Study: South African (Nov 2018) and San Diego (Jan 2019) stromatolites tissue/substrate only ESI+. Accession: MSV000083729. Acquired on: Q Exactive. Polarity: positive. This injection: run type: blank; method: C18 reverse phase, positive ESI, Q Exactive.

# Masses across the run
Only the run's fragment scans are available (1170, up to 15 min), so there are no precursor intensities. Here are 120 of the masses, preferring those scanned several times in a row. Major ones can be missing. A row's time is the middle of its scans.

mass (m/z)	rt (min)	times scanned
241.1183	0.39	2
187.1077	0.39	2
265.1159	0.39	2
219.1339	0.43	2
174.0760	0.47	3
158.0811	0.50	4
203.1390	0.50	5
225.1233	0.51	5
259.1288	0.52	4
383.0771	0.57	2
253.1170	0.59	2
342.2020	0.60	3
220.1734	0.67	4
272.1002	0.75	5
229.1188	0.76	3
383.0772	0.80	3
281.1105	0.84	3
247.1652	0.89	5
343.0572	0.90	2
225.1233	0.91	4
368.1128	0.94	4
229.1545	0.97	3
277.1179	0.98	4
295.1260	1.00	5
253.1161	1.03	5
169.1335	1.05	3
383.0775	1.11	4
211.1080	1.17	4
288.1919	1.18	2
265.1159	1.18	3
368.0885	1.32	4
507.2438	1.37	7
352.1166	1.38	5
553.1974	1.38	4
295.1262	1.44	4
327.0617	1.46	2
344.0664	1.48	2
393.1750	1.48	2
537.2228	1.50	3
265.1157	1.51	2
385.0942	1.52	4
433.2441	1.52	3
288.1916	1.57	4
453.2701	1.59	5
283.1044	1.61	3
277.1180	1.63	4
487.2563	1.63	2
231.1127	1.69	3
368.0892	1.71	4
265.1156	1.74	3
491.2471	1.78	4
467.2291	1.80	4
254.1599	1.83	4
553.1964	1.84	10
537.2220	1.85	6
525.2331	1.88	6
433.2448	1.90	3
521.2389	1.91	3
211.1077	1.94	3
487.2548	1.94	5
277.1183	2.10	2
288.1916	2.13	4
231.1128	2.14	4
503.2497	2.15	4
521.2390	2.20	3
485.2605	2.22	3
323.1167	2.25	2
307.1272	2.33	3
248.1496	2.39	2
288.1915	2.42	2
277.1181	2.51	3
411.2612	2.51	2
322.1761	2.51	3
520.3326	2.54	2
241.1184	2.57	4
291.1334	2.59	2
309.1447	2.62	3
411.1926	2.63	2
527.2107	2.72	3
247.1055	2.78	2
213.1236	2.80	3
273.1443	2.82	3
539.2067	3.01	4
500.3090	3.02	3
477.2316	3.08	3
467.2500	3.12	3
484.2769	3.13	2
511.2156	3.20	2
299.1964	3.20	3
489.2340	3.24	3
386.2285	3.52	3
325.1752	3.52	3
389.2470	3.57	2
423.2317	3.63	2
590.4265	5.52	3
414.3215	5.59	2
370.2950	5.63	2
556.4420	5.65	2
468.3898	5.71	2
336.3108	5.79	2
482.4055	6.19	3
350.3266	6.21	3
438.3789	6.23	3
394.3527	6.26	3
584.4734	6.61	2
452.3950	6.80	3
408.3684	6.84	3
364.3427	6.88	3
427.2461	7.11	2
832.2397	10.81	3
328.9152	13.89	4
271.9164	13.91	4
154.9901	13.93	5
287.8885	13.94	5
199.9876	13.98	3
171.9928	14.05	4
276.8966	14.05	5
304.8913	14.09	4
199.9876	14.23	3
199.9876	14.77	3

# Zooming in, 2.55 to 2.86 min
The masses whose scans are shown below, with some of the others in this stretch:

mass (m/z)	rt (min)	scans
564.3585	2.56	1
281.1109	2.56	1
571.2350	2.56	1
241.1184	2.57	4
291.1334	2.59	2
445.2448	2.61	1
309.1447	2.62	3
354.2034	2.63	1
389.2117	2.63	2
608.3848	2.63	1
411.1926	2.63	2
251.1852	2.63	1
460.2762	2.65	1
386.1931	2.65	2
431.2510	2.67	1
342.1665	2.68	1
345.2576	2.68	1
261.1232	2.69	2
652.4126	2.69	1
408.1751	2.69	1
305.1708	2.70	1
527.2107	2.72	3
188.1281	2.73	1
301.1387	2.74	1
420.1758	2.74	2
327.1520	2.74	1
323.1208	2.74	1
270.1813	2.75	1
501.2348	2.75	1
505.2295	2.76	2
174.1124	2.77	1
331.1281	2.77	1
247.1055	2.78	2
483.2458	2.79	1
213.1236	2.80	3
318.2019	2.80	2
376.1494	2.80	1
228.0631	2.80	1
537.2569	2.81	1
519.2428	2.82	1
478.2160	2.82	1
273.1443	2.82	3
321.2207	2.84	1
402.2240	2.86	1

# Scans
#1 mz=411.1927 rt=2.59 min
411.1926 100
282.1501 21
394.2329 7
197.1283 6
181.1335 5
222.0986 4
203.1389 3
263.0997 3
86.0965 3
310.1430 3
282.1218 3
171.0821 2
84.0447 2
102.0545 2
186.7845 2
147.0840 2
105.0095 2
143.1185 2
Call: Neutral losses: C5H7NO3 to 282.1501. Small ions: 143.1185 C7H15N2O+, 102.0545 C4H8NO2+, 86.0965 C5H12N+, 84.0447 C4H6NO+. Commonly read as 86.0965 (leucine or isoleucine immonium), though other structures fit.

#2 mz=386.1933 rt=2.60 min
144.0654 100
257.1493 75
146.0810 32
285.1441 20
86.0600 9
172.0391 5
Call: C17H28N3O7+; most likely C17H27N3O7 as [M+H]+. No structure assigned. Likely class: Carboxylic acids and derivatives.
Peak assignments:
m/z 86.0600 C4H8NO+
m/z 144.0654 C6H10NO3+
m/z 146.0810 C6H12NO3+
m/z 172.0391 C10H6NO2+
m/z 257.1493 C12H21N2O4+
m/z 285.1441 C13H21N2O5+

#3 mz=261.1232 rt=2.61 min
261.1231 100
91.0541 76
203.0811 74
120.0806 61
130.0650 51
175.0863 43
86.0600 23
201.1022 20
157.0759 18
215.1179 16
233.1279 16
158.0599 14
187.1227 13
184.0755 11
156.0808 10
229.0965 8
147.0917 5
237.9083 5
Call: Ion formula C14H17N2O3+; adduct and structure open. Likely class: Carboxylic acids and derivatives.
Peak assignments:
m/z 86.0600 C4H8NO+
m/z 91.0541 C7H7+
m/z 120.0806 C8H10N+
m/z 130.0650 C9H8N+
m/z 147.0917 C9H11N2+
m/z 156.0808 C11H10N+
m/z 157.0759 C10H9N2+
m/z 158.0599 C10H8NO+
m/z 175.0863 C10H11N2O+ loss of C4H6O2
m/z 184.0755 C12H10NO+ loss of C2H7NO2
m/z 187.1227 C12H15N2+ loss of C2H2O3
m/z 201.1022 C12H13N2O+ loss of C2H4O2
m/z 203.0811 C11H11N2O2+ loss of C3H6O
m/z 215.1179 C13H15N2O+ loss of CH2O2
m/z 229.0965 C13H13N2O2+ loss of CH4O
m/z 233.1279 C13H17N2O2+ loss of CO
m/z 261.1231 C14H17N2O3+ (precursor)

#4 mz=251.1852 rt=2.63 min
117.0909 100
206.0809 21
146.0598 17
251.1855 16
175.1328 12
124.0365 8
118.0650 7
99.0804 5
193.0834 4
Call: C12H27O5+; most likely C12H26O5 as [M+H]+. No structure assigned. Likely class: Organooxygen compounds.
Structure candidates for C12H26O5 [M+H]+, most likely first:
CC(O)COCC(C)OC(C)COCC(C)O, p=0.29
Tetrapropylene glycol, CC(O)COC(C)COC(C)COC(C)CO, p=0.18
CC(O)COC(C)COCC(C)OCC(C)O, p=0.17
1-[2-[2-(2-hydroxypropoxy)propoxy]propoxy]propan-2-ol, CC(O)COCC(C)OCC(C)OCC(C)O, p=0.09
3-[3-[3-(3-hydroxypropoxy)propoxy]propoxy]propan-1-ol, OCCCOCCCOCCCOCCCO, p=0.09
other, p=0.18
Peak assignments:
m/z 99.0804 C6H11O+
m/z 117.0909 C6H13O2+
m/z 175.1328 C9H19O3+ loss of C3H8O2
m/z 251.1855 C12H27O5+ (precursor)

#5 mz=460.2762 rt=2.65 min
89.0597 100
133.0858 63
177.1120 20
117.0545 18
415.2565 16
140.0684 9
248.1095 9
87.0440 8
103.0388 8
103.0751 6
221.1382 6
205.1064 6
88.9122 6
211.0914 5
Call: C19H42NO11+; most likely C19H38O11 as [M+NH4]+. No structure assigned. Likely class: Carboxylic acids and derivatives.
Structure candidates for C19H38O11 [M+NH4]+, most likely first:
O=COCCOCCOCCOCCOCCOCCOCCOCCOCCO (in silico), p=0.18
O=C(O)CCOCCOCCOCCOCCOCCOCCOCCOCCO, p=0.12
other, p=0.70
Peak assignments:
m/z 87.0440 C4H7O2+
m/z 89.0597 C4H9O2+
m/z 103.0388 C4H7O3+
m/z 103.0751 C5H11O2+
m/z 117.0545 C5H9O3+
m/z 133.0858 C6H13O3+
m/z 177.1120 C8H17O4+
m/z 205.1064 C9H17O5+
m/z 221.1382 C10H21O5+

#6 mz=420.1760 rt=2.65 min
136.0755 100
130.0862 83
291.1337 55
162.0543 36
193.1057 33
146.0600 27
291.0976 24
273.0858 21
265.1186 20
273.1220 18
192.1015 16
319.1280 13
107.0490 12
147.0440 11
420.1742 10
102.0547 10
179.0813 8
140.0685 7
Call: Ion formula probably C20H26N3O7+.
Structure candidates for C20H22N2O7 [M+NH4]+, most likely first:
CC(C)(C)OC(=O)NC(Cc1ccc(O)cc1)C(=O)Oc1ccc([N+](=O)[O-])cc1, p=0.14
O=C(NC(Cc1ccc(O)cc1)C(=O)NC(CO)C(=O)O)OCc1ccccc1, p=0.03
other, p=0.83
Peak assignments:
m/z 102.0547 C4H8NO2+
m/z 107.0490 C7H7O+
m/z 130.0862 C6H12NO2+
m/z 136.0755 C8H10NO+
m/z 146.0600 C9H8NO+
m/z 147.0440 C9H7O2+
m/z 162.0543 C9H8NO2+
m/z 179.0813 C9H11N2O2+
m/z 192.1015 C11H14NO2+
m/z 265.1186 C13H17N2O4+
m/z 273.0858 C14H13N2O4+
m/z 273.1220 C15H17N2O3+
m/z 291.0976 C14H15N2O5+
m/z 291.1337 C15H19N2O4+
m/z 319.1280 C16H19N2O5+
m/z 420.1742 C20H26N3O7+ (precursor)

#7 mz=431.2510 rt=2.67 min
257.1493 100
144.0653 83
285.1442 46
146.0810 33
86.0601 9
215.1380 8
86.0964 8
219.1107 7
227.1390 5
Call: Formula candidates: C19H35N4O7+ 0.09. Small ions: 146.0810 C6H12NO3+, 144.0653 C6H10NO3+, 86.0964 C5H12N+, 86.0601 C4H8NO+.

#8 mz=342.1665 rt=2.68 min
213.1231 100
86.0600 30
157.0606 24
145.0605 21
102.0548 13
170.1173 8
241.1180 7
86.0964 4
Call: Formula candidates: C15H24N3O6+ 0.72. If right, neutral C15H23N3O6, [M+H]+. Assuming C15H24N3O6+: peaks explained: 241.1180 C11H17N2O4+, 213.1231 C10H17N2O3+, 170.1173 C9H16NO2+, 157.0606 C6H9N2O3+, 145.0605 C5H9N2O3+, 102.0548 C4H8NO2+, 86.0964 C5H12N+, 86.0600 C4H8NO+. Neutral losses: C5H7NO3 to 213.1231.

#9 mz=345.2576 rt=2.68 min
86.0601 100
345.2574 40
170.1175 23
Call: Formula candidates: C18H37N2O2S+ 0.20. Small ions: 170.1175 C9H16NO2+, 86.0601 C4H8NO+.

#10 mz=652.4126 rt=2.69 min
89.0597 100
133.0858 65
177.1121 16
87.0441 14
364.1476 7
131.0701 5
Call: C28H58O15, [M+NH4]+: HO-PEG14-OH or an isomer (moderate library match). OCCOCCOCCOCCOCCOCCOCCOCCOCCOCCOCCOCCOCCOCCO.
Peak assignments:
m/z 87.0441 C4H7O2+
m/z 89.0597 C4H9O2+
m/z 131.0701 C6H11O3+
m/z 133.0858 C6H13O3+
m/z 177.1121 C8H17O4+

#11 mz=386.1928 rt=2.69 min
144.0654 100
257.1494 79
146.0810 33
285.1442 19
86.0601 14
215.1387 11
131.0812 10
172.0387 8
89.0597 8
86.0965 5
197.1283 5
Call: C17H28N3O7+; most likely C17H27N3O7 as [M+H]+. No structure assigned. Likely class: Carboxylic acids and derivatives.
Peak assignments:
m/z 86.0601 C4H8NO+
m/z 86.0965 C5H12N+
m/z 89.0597 C4H9O2+
m/z 131.0812 C5H11N2O2+
m/z 144.0654 C6H10NO3+
m/z 146.0810 C6H12NO3+
m/z 172.0387 C10H6NO2+
m/z 197.1283 C10H17N2O2+
m/z 215.1387 C10H19N2O3+
m/z 257.1494 C12H21N2O4+
m/z 285.1442 C13H21N2O5+

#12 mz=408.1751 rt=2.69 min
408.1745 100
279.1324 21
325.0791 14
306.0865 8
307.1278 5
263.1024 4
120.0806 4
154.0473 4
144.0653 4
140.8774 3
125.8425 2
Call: Comes out with scan 2, and together they fit one molecule, C17H27N3O7, as [M+H]+ there and [M+Na]+ here. So this ion is probably C17H27N3NaO7+.
Peak assignments:
m/z 120.0806 C8H10N+
m/z 144.0653 C6H10NO3+
m/z 154.0473 C5H9NNaO3+
m/z 263.1024 C13H15N2O4+
m/z 279.1324 C12H20N2NaO4+
m/z 307.1278 C15H19N2O5+
m/z 408.1745 C17H27N3NaO7+ (precursor)

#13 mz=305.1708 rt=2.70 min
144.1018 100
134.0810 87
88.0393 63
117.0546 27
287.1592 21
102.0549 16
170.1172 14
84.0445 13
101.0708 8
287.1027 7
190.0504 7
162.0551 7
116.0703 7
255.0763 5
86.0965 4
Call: C13H25N2O6+; most likely C13H24N2O6 as [M+H]+. No structure assigned.
Peak assignments:
m/z 84.0445 C4H6NO+
m/z 86.0965 C5H12N+
m/z 88.0393 C3H6NO2+
m/z 101.0708 C4H9N2O+
m/z 102.0549 C4H8NO2+
m/z 116.0703 C5H10NO2+
m/z 117.0546 C5H9O3+
m/z 134.0810 C5H12NO3+
m/z 144.1018 C7H14NO2+
m/z 162.0551 C9H8NO2+
m/z 170.1172 C9H16NO2+
m/z 287.1592 C13H23N2O5+ loss of H2O

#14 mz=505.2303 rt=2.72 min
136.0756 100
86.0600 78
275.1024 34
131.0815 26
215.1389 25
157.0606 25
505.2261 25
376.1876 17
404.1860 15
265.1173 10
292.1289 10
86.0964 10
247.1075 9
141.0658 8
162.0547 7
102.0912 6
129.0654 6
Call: Neutral losses: C5H7NO3 to 376.1876. Small ions: 157.0606 C6H9N2O3+, 141.0658 C6H9N2O2+, 136.0756 C8H10NO+, 131.0815 C5H11N2O2+, 129.0654 C5H9N2O2+, 102.0912 C5H12NO+, 86.0964 C5H12N+, 86.0600 C4H8NO+. Commonly read as 136.0756 (tyrosine immonium), though other structures fit.

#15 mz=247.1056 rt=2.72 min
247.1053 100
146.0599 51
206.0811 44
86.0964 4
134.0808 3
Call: Formula candidates: C11H16N2NaO3+ 0.10. Small ions: 86.0964 C5H12N+.

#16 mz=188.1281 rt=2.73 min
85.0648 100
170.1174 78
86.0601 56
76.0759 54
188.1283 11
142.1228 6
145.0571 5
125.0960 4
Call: C9H18NO3+; most likely C9H17NO3 as [M+H]+. No structure assigned.
Peak assignments:
m/z 76.0759 C3H10NO+
m/z 85.0648 C5H9O+
m/z 86.0601 C4H8NO+
m/z 125.0960 C8H13O+ loss of CH5NO2
m/z 142.1228 C8H16NO+ loss of CH2O2
m/z 170.1174 C9H16NO2+ loss of H2O
m/z 188.1283 C9H18NO3+ (precursor)

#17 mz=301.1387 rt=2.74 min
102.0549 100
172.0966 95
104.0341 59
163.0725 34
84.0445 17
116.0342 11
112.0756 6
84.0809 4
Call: Formula candidates: C13H21N2O6+ 0.11. Neutral losses: C5H7NO3 to 172.0966. Small ions: 172.0966 C8H14NO3+, 116.0342 C4H6NO3+, 112.0756 C6H10NO+, 104.0341 C3H6NO3+, 102.0549 C4H8NO2+, 84.0445 C4H6NO+. Commonly read as 84.0445 (glutamate or glutamine fragment), though other structures fit.

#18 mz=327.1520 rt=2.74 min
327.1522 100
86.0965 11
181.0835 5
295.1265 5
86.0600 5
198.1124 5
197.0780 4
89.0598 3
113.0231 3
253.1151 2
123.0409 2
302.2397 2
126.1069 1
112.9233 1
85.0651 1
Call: Elutes with scan 13, and together they fit one molecule, C13H24N2O6, as [M+H]+ there and [M+Na]+ here. The ion is then C13H24N2NaO6+.
Peak assignments:
m/z 85.0651 C5H9O+
m/z 86.0600 C4H8NO+
m/z 86.0965 C5H12N+
m/z 89.0598 C4H9O2+
m/z 113.0231 C5H5O3+
m/z 181.0835 C8H14NaO3+
m/z 197.0780 C8H14NaO4+
m/z 198.1124 C10H16NO3+
m/z 253.1151 C10H18N2NaO4+ loss of C3H6O2
m/z 295.1265 C12H20N2NaO5+ loss of CH4O
m/z 327.1522 C13H24N2NaO6+ (precursor)

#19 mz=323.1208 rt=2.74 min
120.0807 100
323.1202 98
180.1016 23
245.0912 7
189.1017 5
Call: Formula candidates: C13H20N2NaO6+ 0.20. Small ions: 120.0807 C8H10N+. Commonly read as 120.0807 (phenylalanine immonium), though other structures fit.

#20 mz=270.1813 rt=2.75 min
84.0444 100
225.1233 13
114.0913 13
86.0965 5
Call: Formula candidates: C13H24N3O3+ 0.86. If right, neutral C13H23N3O3, [M+H]+. Assuming C13H24N3O3+: peaks explained: 225.1233 C11H17N2O3+, 114.0913 C6H12NO+, 86.0965 C5H12N+, 84.0444 C4H6NO+. Neutral losses: C2H7N to 225.1233.

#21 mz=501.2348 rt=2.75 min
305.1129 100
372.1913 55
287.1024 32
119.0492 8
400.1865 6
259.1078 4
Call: Ion formula probably C25H33N4O7+.
Peak assignments:
m/z 119.0492 C8H7O+
m/z 259.1078 C14H15N2O3+
m/z 287.1024 C15H15N2O4+
m/z 305.1129 C15H17N2O5+
m/z 372.1913 C20H26N3O4+
m/z 400.1865 C21H26N3O5+

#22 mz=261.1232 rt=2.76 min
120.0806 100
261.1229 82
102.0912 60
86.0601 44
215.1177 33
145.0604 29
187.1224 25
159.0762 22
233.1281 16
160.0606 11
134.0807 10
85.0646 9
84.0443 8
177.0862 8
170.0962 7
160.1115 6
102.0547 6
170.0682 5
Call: Ion formula C14H17N2O3+; adduct and structure open. Likely class: Carboxylic acids and derivatives.
Peak assignments:
m/z 84.0443 C4H6NO+
m/z 85.0646 C5H9O+
m/z 86.0601 C4H8NO+
m/z 102.0547 C4H8NO2+
m/z 102.0912 C5H12NO+
m/z 120.0806 C8H10N+
m/z 134.0807 C5H12NO3+
m/z 145.0604 C5H9N2O3+
m/z 159.0762 C6H11N2O3+
m/z 160.1115 C11H14N+
m/z 170.0962 C12H12N+ loss of C2H5NO3
m/z 187.1224 C12H15N2+ loss of C2H2O3
m/z 215.1177 C13H15N2O+ loss of CH2O2
m/z 233.1281 C13H17N2O2+ loss of CO
m/z 261.1229 C14H17N2O3+ (precursor)

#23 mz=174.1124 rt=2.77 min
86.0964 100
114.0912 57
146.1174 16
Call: C8H16NO3+; most likely C8H15NO3 as [M+H]+. No structure assigned. Likely class: Carboxylic acids and derivatives.
Structure candidates for C8H15NO3 [M+H]+, most likely first:
N-acetyl-l-leucine, CC(=O)NC(CC(C)C)C(=O)O, p=0.14
other, p=0.86
Peak assignments:
m/z 86.0964 C5H12N+ loss of C3H4O3
m/z 114.0912 C6H12NO+ loss of C2H4O2
m/z 146.1174 C7H16NO2+ loss of CO

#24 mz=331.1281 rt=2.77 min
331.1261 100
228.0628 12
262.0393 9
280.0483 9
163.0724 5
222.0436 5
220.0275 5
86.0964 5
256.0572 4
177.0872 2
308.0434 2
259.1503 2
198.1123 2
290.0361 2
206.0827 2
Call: Ion formula probably C15H20N2NaO5+. Another ion of the same compound would help confirm this.

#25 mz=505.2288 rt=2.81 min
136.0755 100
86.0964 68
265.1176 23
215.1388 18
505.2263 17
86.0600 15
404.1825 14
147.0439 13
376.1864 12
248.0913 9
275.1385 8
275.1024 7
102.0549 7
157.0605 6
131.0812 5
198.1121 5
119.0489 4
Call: Formula candidates: C24H33N4O8+ 0.10. Neutral losses: C5H7NO3 to 376.1864. Small ions: 157.0605 C6H9N2O3+, 136.0755 C8H10NO+, 131.0812 C5H11N2O2+, 102.0549 C4H8NO2+, 86.0964 C5H12N+, 86.0600 C4H8NO+. Commonly read as 136.0755 (tyrosine immonium), 86.0964 (leucine or isoleucine immonium), though other structures fit.

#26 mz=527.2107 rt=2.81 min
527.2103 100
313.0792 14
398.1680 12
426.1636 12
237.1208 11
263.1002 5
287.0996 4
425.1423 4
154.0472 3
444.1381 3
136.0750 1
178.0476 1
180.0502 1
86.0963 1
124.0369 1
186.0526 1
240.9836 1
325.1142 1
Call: Neutral losses: C5H7NO3 to 398.1680. Small ions: 86.0963 C5H12N+.

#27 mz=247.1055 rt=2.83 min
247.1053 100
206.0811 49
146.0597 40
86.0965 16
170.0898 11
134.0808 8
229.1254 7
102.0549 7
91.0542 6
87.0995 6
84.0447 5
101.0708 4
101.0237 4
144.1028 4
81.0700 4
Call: Small ions: 102.0549 C4H8NO2+, 101.0708 C4H9N2O+, 101.0237 C4H5O3+, 91.0542 C7H7+, 86.0965 C5H12N+, 84.0447 C4H6NO+, 81.0700 C6H9+. Commonly read as 86.0965 (leucine or isoleucine immonium), though other structures fit.

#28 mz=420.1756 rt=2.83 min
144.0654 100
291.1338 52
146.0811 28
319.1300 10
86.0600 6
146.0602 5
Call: Formula candidates: C16H32NNaO8P+ 0.69; C20H26N3O7+ 0.09. If right, neutral C16H32NO8P, [M+Na]+. Assuming C16H32NNaO8P+: assigned ions: 319.1300 C14H24O6P+, 291.1338 C11H25NaO5P+, 146.0811 C6H12NO3+, 146.0602 C9H8NO+, 144.0654 C6H10NO3+, 86.0600 C4H8NO+. Neutral losses: C5H7NO3 to 291.1338.

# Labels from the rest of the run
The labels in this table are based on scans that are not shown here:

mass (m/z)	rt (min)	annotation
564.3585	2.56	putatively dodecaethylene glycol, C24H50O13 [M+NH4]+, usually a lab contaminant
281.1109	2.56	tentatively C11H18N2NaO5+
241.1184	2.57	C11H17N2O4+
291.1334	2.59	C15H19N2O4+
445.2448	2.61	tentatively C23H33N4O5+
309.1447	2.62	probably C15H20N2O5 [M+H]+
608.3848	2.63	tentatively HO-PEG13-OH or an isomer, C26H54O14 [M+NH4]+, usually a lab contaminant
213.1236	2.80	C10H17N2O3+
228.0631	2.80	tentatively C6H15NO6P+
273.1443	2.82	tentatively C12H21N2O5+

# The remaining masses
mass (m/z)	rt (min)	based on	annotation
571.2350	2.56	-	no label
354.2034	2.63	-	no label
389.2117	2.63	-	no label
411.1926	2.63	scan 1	no label
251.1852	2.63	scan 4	probably C12H26O5 [M+H]+
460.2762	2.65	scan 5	probably C19H38O11 [M+NH4]+
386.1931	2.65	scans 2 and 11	probably C17H27N3O7 [M+H]+
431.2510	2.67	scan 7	no label
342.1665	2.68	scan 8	no label
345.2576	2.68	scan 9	no label
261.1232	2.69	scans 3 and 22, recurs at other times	C14H17N2O3+ (perhaps background, or a peak's tail)
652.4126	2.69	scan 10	tentatively HO-PEG14-OH or an isomer, C28H58O15 [M+NH4]+, usually a lab contaminant
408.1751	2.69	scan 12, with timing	probably [M+Na]+ of the molecule that gives 386.1931 (C17H27N3O7)
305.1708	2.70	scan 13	probably C13H24N2O6 [M+H]+
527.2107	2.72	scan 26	no label
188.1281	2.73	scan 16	probably C9H17NO3 [M+H]+
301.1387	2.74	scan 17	no label
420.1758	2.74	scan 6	tentatively C20H26N3O7+
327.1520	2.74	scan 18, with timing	probably [M+Na]+ of the molecule that gives 305.1708 (C13H24N2O6)
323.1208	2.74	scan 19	no label
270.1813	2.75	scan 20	no label
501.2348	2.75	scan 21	tentatively C25H33N4O7+
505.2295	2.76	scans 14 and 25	no label
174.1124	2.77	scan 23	probably C8H15NO3 [M+H]+
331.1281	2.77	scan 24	tentatively C15H20N2NaO5+
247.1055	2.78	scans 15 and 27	no label
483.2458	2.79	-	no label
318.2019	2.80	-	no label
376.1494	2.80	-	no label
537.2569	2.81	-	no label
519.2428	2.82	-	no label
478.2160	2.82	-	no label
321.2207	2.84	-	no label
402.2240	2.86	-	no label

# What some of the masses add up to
- At 2.65 min, 2 masses probably come from one molecule, C17H27N3O7: 386.1931 [M+H]+ and 408.1751 [M+Na]+.
- At 2.70 min, 2 masses probably come from one molecule, C13H24N2O6: 305.1708 [M+H]+ and 327.1520 [M+Na]+.